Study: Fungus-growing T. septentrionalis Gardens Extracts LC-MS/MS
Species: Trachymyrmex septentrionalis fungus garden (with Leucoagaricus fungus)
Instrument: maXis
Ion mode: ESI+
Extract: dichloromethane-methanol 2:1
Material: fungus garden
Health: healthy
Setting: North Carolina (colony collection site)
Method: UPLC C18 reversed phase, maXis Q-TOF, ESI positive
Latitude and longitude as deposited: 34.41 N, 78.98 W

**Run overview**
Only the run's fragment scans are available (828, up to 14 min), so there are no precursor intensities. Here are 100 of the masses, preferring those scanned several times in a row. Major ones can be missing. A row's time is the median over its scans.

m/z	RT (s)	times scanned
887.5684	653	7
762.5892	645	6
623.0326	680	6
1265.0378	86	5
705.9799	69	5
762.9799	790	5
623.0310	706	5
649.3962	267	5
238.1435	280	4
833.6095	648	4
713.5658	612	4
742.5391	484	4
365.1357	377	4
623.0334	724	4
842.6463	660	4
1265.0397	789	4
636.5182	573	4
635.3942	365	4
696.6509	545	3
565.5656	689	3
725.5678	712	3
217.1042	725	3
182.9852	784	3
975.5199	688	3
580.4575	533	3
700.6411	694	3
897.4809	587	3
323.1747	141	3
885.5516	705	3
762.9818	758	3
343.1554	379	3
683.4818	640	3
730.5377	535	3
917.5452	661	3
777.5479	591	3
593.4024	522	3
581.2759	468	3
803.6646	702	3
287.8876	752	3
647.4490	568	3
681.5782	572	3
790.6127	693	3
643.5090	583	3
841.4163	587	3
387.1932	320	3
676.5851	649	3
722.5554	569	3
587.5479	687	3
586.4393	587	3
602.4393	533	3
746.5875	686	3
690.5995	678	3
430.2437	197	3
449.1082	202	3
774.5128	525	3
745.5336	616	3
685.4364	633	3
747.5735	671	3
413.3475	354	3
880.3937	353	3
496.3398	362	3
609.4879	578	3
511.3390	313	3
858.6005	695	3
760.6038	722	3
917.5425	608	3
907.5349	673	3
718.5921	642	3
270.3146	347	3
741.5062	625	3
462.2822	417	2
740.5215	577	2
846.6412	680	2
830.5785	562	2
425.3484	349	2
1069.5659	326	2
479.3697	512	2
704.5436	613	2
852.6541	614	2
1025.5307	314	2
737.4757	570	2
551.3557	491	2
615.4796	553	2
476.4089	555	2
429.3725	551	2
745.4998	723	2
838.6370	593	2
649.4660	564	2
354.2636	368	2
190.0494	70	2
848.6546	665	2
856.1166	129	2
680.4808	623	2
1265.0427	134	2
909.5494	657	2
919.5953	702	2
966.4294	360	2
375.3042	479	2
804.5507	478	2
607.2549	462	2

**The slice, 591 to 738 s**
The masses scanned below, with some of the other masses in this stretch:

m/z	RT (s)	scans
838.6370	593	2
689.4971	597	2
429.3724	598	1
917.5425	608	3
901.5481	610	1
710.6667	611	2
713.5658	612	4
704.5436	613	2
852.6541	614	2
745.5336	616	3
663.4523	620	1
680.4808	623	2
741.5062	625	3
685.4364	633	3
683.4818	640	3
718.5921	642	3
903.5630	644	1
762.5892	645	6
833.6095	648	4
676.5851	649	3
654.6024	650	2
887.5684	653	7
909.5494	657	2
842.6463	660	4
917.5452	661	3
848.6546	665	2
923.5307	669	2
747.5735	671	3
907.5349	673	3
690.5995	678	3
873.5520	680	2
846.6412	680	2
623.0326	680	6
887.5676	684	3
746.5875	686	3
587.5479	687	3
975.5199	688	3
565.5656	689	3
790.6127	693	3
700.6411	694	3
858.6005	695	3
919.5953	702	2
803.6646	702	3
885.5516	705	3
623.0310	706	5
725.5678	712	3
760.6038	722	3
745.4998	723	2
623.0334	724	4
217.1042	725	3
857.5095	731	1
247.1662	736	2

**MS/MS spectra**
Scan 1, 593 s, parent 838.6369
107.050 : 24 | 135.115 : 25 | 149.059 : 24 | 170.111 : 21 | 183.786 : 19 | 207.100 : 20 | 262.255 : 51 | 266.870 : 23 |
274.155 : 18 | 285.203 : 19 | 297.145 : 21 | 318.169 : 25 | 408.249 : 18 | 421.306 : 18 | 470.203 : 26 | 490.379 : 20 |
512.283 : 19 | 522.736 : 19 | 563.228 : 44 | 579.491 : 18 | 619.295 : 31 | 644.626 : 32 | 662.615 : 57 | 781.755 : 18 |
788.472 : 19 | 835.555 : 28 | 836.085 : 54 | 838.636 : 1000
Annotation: Probably HexCer 40:1;O4, C46H89NO10, as [M+Na]+. Another ion of the same compound would help confirm this. (p = 0.82)

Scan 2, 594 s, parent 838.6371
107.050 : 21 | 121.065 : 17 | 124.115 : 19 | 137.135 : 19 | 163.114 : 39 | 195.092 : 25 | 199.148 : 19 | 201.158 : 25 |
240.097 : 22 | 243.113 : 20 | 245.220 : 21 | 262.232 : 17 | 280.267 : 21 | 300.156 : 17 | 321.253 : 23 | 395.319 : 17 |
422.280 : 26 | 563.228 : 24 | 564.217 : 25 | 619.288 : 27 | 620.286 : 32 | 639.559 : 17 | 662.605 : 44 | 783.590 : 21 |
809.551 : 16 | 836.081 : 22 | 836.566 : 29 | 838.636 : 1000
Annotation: Losses from the precursor: C6H8O6 to 662.605. Best ion formula, uncertain: C46H89NNaO10+. Another ion of the same compound would help confirm this.

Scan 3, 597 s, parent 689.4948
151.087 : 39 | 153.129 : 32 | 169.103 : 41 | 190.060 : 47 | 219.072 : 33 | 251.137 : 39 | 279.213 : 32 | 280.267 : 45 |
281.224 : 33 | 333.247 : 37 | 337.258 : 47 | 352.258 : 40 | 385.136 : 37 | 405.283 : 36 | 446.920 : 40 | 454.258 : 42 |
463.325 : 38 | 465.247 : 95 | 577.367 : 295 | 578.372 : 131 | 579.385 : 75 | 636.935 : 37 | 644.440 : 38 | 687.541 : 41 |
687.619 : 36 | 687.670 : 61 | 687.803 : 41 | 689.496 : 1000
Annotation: Losses from the precursor: C2H7N to 644.440. By mass alone: 169.103 C13H13+. Formula: undetermined. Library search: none.

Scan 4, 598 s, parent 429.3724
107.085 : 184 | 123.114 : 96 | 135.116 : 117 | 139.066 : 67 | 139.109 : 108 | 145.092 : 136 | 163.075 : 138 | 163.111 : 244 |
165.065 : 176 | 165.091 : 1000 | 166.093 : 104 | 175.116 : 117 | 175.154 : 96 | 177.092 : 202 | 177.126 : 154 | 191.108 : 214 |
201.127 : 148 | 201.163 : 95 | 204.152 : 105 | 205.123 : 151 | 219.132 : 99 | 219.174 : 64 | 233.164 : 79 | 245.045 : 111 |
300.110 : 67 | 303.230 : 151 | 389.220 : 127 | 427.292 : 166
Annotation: Ion formula C29H49O2+; adduct and structure open. (p = 0.97)

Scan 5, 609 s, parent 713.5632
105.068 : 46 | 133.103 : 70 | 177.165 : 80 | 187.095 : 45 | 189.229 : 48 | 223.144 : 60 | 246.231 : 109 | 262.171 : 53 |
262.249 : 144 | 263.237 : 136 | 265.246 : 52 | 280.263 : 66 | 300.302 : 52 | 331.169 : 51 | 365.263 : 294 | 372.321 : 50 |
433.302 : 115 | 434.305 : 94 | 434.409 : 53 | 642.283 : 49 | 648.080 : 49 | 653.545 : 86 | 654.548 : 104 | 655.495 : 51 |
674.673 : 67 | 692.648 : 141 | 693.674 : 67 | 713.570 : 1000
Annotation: Losses from the precursor: C2H4O2 to 653.545. Formula: undetermined. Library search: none.

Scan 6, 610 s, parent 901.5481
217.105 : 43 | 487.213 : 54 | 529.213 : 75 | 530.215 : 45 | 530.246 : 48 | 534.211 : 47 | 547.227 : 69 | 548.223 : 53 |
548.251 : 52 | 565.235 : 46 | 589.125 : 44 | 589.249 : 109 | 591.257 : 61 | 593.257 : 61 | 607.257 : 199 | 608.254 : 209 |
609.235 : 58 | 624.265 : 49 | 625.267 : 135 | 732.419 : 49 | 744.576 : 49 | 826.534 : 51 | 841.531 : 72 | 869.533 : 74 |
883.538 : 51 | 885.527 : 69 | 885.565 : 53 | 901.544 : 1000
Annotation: Losses from the precursor: H2O to 883.538, C2H4O2 to 841.531. Best ion formula, uncertain: C55H73N4O7+. (p = 0.59). Class: Tetrapyrroles and derivatives.
Candidates for C55H72N4O7 [M+H]+, with the chance of each:
  C=CC1=C(C)C2=NC1=CC1=NC(=C(CC)C1=CO)C=c1[nH]c3c(c1C)C(=O)C(O)(C(=O)OC)C=3C1=NC(=C2)C(C)C1CCC(=O)OCC=C(C)CCCC(C)CCCC(C)CCCC(C)C: 0.05
  C=CC1=C(C)C2=NC1=CC1=NC(=C(CC)C1=CO)C=C1N=C3C(=C1C)C(=O)C(O)(C(=O)OC)C3=C1NC(=C2)C(C)C1CCC(=O)OCC=C(C)CCCC(C)CCCC(C)CCCC(C)C: 0.05
  other: 0.90

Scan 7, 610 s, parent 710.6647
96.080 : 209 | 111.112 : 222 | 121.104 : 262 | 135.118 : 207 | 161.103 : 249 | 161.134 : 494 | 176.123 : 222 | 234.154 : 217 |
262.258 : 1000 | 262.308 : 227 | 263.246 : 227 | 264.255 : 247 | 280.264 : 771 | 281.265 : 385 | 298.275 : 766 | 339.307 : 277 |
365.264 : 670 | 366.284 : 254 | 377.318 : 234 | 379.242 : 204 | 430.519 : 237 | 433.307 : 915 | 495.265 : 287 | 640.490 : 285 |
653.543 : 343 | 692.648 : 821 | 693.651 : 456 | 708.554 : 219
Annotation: Best ion formula, uncertain: C44H88NO5+. Some main peaks are unassigned, so the spectrum may be mixed.

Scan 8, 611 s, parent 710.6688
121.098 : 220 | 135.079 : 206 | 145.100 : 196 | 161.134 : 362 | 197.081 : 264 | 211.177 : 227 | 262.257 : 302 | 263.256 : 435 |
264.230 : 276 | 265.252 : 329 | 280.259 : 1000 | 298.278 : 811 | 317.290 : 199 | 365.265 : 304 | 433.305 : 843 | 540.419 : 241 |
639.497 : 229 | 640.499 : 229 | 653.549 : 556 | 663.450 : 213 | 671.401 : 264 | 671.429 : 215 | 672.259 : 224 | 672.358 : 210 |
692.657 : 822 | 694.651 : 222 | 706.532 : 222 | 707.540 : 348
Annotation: Losses from the precursor: H2O to 692.657. Best ion formula, uncertain: C44H88NO5+. Some main peaks are unassigned, so the spectrum may be mixed.

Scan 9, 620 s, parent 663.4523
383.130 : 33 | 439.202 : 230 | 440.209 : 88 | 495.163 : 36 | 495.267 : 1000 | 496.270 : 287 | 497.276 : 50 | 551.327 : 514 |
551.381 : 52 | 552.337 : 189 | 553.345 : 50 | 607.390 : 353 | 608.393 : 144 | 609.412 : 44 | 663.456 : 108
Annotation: [M+H]+ of C42H63O4P. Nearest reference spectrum Tris(2,4-di-tert-butylphenyl)phosphate, CC(C)(C)c1ccc(OP(=O)(Oc2ccc(C(C)(C)C)cc2C(C)(C)C)Oc2ccc(C(C)(C)C)cc2C(C)(C)C)c(C(C)(C)C)c1; the fit is partial, so an isomer is as likely.

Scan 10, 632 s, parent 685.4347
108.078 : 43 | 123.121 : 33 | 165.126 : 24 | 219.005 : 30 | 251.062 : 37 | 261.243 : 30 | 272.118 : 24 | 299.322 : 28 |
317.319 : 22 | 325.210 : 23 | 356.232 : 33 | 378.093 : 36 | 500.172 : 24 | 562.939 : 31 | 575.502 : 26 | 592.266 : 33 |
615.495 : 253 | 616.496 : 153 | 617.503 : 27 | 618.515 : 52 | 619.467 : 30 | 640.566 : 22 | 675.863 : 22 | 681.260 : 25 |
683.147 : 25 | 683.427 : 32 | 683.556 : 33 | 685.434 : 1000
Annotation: Best ion formula, uncertain: C42H63NaO4P+. Another ion of the same compound would help confirm this.

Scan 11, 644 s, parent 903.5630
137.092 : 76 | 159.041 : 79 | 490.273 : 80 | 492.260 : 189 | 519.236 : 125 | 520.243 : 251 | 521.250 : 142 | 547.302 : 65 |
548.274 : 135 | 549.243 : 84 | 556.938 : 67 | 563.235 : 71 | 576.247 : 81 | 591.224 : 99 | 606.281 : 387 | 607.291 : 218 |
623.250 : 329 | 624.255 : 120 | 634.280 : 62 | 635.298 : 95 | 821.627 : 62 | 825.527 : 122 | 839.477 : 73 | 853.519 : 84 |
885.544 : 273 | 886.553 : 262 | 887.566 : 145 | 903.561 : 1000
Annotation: Best ion formula, uncertain: C55H75N4O7+. This spectrum alone may not be enough to confirm it. (p = 0.68).
Candidates for C55H74N4O7 [M+H]+, with the chance of each:
  C=Cc1c(C)c2cc3nc(c4c5nc(cc6[nH]c(cc1[nH]2)c(C)c6CC)C(C)=C5C(=O)OC4(O)C(=O)OC)C(CCC(=O)OCC=C(C)CCCC(C)CCCC(C)CCCC(C)C)C3C: 0.06
  CCC1=C(C)C2=NC1=CC1=C(C)C3=C(O)C(O)(C(=O)OC)C(=C4NC(=CC5=NC(=C2)C(C(C)=O)=C5C)C(C)C4CCC(=O)OCC=C(C)CCCC(C)CCCC(C)CCCC(C)C)C3=N1: 0.04
  other: 0.90

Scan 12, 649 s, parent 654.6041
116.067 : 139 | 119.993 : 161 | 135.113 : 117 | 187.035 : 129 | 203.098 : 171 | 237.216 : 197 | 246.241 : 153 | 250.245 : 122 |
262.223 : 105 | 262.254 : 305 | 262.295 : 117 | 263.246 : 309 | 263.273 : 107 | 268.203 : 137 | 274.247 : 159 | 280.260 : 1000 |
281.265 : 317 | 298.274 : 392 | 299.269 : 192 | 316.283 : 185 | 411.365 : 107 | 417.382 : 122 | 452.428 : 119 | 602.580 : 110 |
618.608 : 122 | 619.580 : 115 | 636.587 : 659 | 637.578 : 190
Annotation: Losses from the precursor: NH3 to 637.578. Best ion formula, uncertain: C40H80NO5+. Some main peaks are unassigned, so the spectrum may be mixed.

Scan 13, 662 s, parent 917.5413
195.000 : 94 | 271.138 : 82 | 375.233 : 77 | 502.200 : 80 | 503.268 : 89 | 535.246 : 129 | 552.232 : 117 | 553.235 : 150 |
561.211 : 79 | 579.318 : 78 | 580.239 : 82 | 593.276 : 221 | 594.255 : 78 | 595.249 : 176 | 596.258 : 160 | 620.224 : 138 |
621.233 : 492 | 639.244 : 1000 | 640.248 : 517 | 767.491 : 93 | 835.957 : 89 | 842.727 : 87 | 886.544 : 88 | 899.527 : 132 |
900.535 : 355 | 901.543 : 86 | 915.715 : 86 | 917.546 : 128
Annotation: Best ion formula, uncertain: C55H73N4O8+. (p = 0.59) Class: Tetrapyrroles and derivatives.

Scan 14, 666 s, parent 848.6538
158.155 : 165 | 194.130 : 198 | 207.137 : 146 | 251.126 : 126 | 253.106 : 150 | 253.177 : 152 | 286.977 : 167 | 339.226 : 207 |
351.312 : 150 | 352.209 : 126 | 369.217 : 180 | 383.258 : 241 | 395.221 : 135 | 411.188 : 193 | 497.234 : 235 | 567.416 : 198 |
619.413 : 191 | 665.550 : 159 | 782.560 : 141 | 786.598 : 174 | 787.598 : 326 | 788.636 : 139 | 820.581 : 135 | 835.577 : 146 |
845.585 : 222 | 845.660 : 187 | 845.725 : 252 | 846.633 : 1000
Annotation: Losses from the precursor: C2H4O2 to 788.636. By mass alone: 158.155 C9H20NO+. Formula: undetermined. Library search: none.

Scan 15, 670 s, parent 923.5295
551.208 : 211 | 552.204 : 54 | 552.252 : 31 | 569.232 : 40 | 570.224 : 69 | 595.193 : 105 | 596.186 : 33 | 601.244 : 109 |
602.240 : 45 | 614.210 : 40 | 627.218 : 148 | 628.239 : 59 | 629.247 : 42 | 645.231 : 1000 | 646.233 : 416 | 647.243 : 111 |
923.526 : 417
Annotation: Ion C55H72N4NaO7+, likely [M+Na]+ of C55H72N4O7; structure open. (p = 0.77) Class: Tetrapyrroles and derivatives. Another ion of the same compound would help confirm this.

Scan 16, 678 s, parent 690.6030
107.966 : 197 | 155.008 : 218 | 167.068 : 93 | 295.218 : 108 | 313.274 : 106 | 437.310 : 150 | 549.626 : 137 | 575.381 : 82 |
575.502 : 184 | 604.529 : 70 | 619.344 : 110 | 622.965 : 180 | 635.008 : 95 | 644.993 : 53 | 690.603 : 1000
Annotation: Best ion formula, uncertain: C43H80NO5+.

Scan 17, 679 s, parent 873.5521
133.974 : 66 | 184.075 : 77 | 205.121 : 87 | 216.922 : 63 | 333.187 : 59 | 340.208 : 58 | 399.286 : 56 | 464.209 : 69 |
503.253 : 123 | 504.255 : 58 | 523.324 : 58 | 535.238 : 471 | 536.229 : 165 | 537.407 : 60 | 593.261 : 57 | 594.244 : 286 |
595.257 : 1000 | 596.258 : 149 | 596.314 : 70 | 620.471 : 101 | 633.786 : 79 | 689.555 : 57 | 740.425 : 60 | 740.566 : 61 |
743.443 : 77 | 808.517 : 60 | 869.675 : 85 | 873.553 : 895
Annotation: Best ion formula, uncertain: C54H73N4O6+. (p = 0.60). Class: Tetrapyrroles and derivatives.
Candidates for C54H72N4O6 [M+H]+, with the chance of each:
  CCC1=C(C)c2cc3[nH]c(cc4nc(c5c6[nH]c(cc1n2)c(C)c6C(=O)C5C(=O)OC)C(CCC(=O)OCC=C(C)CCCC(C)CCCC(C)CCCC(C)C)C4C)c(C)c3C=O: 0.20
  CCC1=C(C)C2=CC3=NC(=C(C)C3=CO)C=C3N=C(C4=c5[nH]c(c(C)c5C(=O)C4C(=O)OC)=CC1=N2)C(CCC(=O)OCC=C(C)CCCC(C)CCCC(C)CCCC(C)C)C3C: 0.05
  CCC1=C(C)c2cc3nc(cc4[nH]c(c5c6[nH]c(cc1n2)c(C)c6C(O)=C5C(=O)OC)C(CCC(=O)OCC=C(C)CCCC(C)CCCC(C)CCCC(C)C)C4C)C(C)=C3C=O: 0.03
  other: 0.72

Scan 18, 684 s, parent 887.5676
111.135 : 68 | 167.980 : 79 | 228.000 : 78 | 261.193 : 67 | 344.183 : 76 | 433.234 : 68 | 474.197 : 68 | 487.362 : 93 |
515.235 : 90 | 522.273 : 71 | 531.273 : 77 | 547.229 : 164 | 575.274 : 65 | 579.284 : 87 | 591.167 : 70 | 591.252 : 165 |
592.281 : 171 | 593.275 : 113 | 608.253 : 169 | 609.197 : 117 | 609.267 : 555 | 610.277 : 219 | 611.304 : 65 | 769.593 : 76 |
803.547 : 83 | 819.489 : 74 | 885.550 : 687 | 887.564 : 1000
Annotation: Best ion formula, uncertain: C55H75N4O6+. (p = 0.58). Class: Tetrapyrroles and derivatives.
Candidates for C55H74N4O6 [M+H]+, with the chance of each:
  Bacteriochlorophyll B, CC=C1c2cc3[nH]c4c(c3C)C(=O)C(C(=O)OC)c4c3nc(cc4[nH]c(cc(n2)C1C)c(C(C)=O)c4C)C(C)C3CCC(=O)OCC=C(C)CCCC(C)CCCC(C)CCCC(C)C: 0.18
  other: 0.82

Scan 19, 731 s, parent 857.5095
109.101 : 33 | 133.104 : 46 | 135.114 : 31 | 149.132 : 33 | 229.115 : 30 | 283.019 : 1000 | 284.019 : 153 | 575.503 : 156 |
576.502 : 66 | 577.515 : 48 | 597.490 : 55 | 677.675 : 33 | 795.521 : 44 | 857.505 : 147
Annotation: Ion C43H79NaO13P+, likely [M+Na]+ of C43H79O13P; structure open. (p = 0.94) Class: Glycerophospholipids.

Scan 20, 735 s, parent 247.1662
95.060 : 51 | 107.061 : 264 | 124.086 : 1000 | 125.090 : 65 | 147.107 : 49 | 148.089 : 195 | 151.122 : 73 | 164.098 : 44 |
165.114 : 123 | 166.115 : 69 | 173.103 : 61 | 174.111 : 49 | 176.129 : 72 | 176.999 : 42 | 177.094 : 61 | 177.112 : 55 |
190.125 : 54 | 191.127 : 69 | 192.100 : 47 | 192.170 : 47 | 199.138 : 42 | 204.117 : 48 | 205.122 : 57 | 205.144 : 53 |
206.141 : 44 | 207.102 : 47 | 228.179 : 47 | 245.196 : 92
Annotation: Ion formula C12H19N6+; adduct and structure open. (p = 0.99)

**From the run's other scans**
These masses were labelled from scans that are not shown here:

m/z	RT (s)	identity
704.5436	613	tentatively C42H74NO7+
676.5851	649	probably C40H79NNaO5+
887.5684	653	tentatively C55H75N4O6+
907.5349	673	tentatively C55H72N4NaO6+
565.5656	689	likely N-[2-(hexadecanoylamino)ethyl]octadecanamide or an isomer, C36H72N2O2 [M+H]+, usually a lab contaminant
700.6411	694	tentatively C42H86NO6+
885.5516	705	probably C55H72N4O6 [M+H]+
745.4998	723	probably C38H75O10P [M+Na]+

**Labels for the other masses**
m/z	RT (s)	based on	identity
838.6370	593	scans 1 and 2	likely HexCer 40:1;O4, C46H89NO10 [M+Na]+
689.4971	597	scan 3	unlabelled
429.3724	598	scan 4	C29H49O2+
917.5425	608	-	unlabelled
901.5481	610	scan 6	tentatively C55H73N4O7+
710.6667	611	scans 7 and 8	tentatively C44H88NO5+ (the spectrum may be mixed)
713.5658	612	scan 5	unlabelled
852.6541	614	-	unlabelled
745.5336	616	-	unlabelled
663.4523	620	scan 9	tentatively Tris(2,4-di-tert-butylphenyl)phosphate or an isomer, C42H63O4P [M+H]+, usually a lab contaminant
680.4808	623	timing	probably [M+NH4]+ of the molecule that gives 663.4523 (tentatively Tris(2,4-di-tert-butylphenyl)phosphate or an isomer), usually a lab contaminant
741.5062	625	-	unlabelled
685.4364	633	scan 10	tentatively C42H63NaO4P+
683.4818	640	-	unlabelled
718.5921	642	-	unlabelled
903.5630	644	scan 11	tentatively C55H75N4O7+
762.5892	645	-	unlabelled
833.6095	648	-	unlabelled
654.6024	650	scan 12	tentatively C40H80NO5+ (the spectrum may be mixed)
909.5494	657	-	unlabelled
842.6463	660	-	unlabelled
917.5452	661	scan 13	tentatively C55H73N4O8+
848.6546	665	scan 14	unlabelled
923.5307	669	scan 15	probably C55H72N4O7 [M+Na]+
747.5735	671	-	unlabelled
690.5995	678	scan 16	tentatively C43H80NO5+
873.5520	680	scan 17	tentatively C54H73N4O6+
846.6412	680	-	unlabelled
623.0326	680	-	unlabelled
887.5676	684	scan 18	tentatively C55H75N4O6+
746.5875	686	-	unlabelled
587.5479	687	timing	probably [M+Na]+ of the molecule that gives 565.5656 (likely N-[2-(hexadecanoylamino)ethyl]octadecanamide or an isomer), usually a lab contaminant
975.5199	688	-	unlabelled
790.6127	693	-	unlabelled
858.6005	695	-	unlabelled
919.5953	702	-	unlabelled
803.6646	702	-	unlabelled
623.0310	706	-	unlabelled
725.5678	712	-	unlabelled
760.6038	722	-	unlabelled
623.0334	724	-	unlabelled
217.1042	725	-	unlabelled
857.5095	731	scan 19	probably C43H79O13P [M+Na]+
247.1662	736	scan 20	C12H19N6+

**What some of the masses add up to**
- At 620 s, 2 masses probably come from one molecule, tentatively Tris(2,4-di-tert-butylphenyl)phosphate or an isomer (C42H63O4P), usually a lab contaminant: 663.4523 [M+H]+ and 680.4808 [M+NH4]+.
- At 689 s, 2 masses probably come from one molecule, likely N-[2-(hexadecanoylamino)ethyl]octadecanamide or an isomer (C36H72N2O2), usually a lab contaminant: 565.5656 [M+H]+ and 587.5479 [M+Na]+.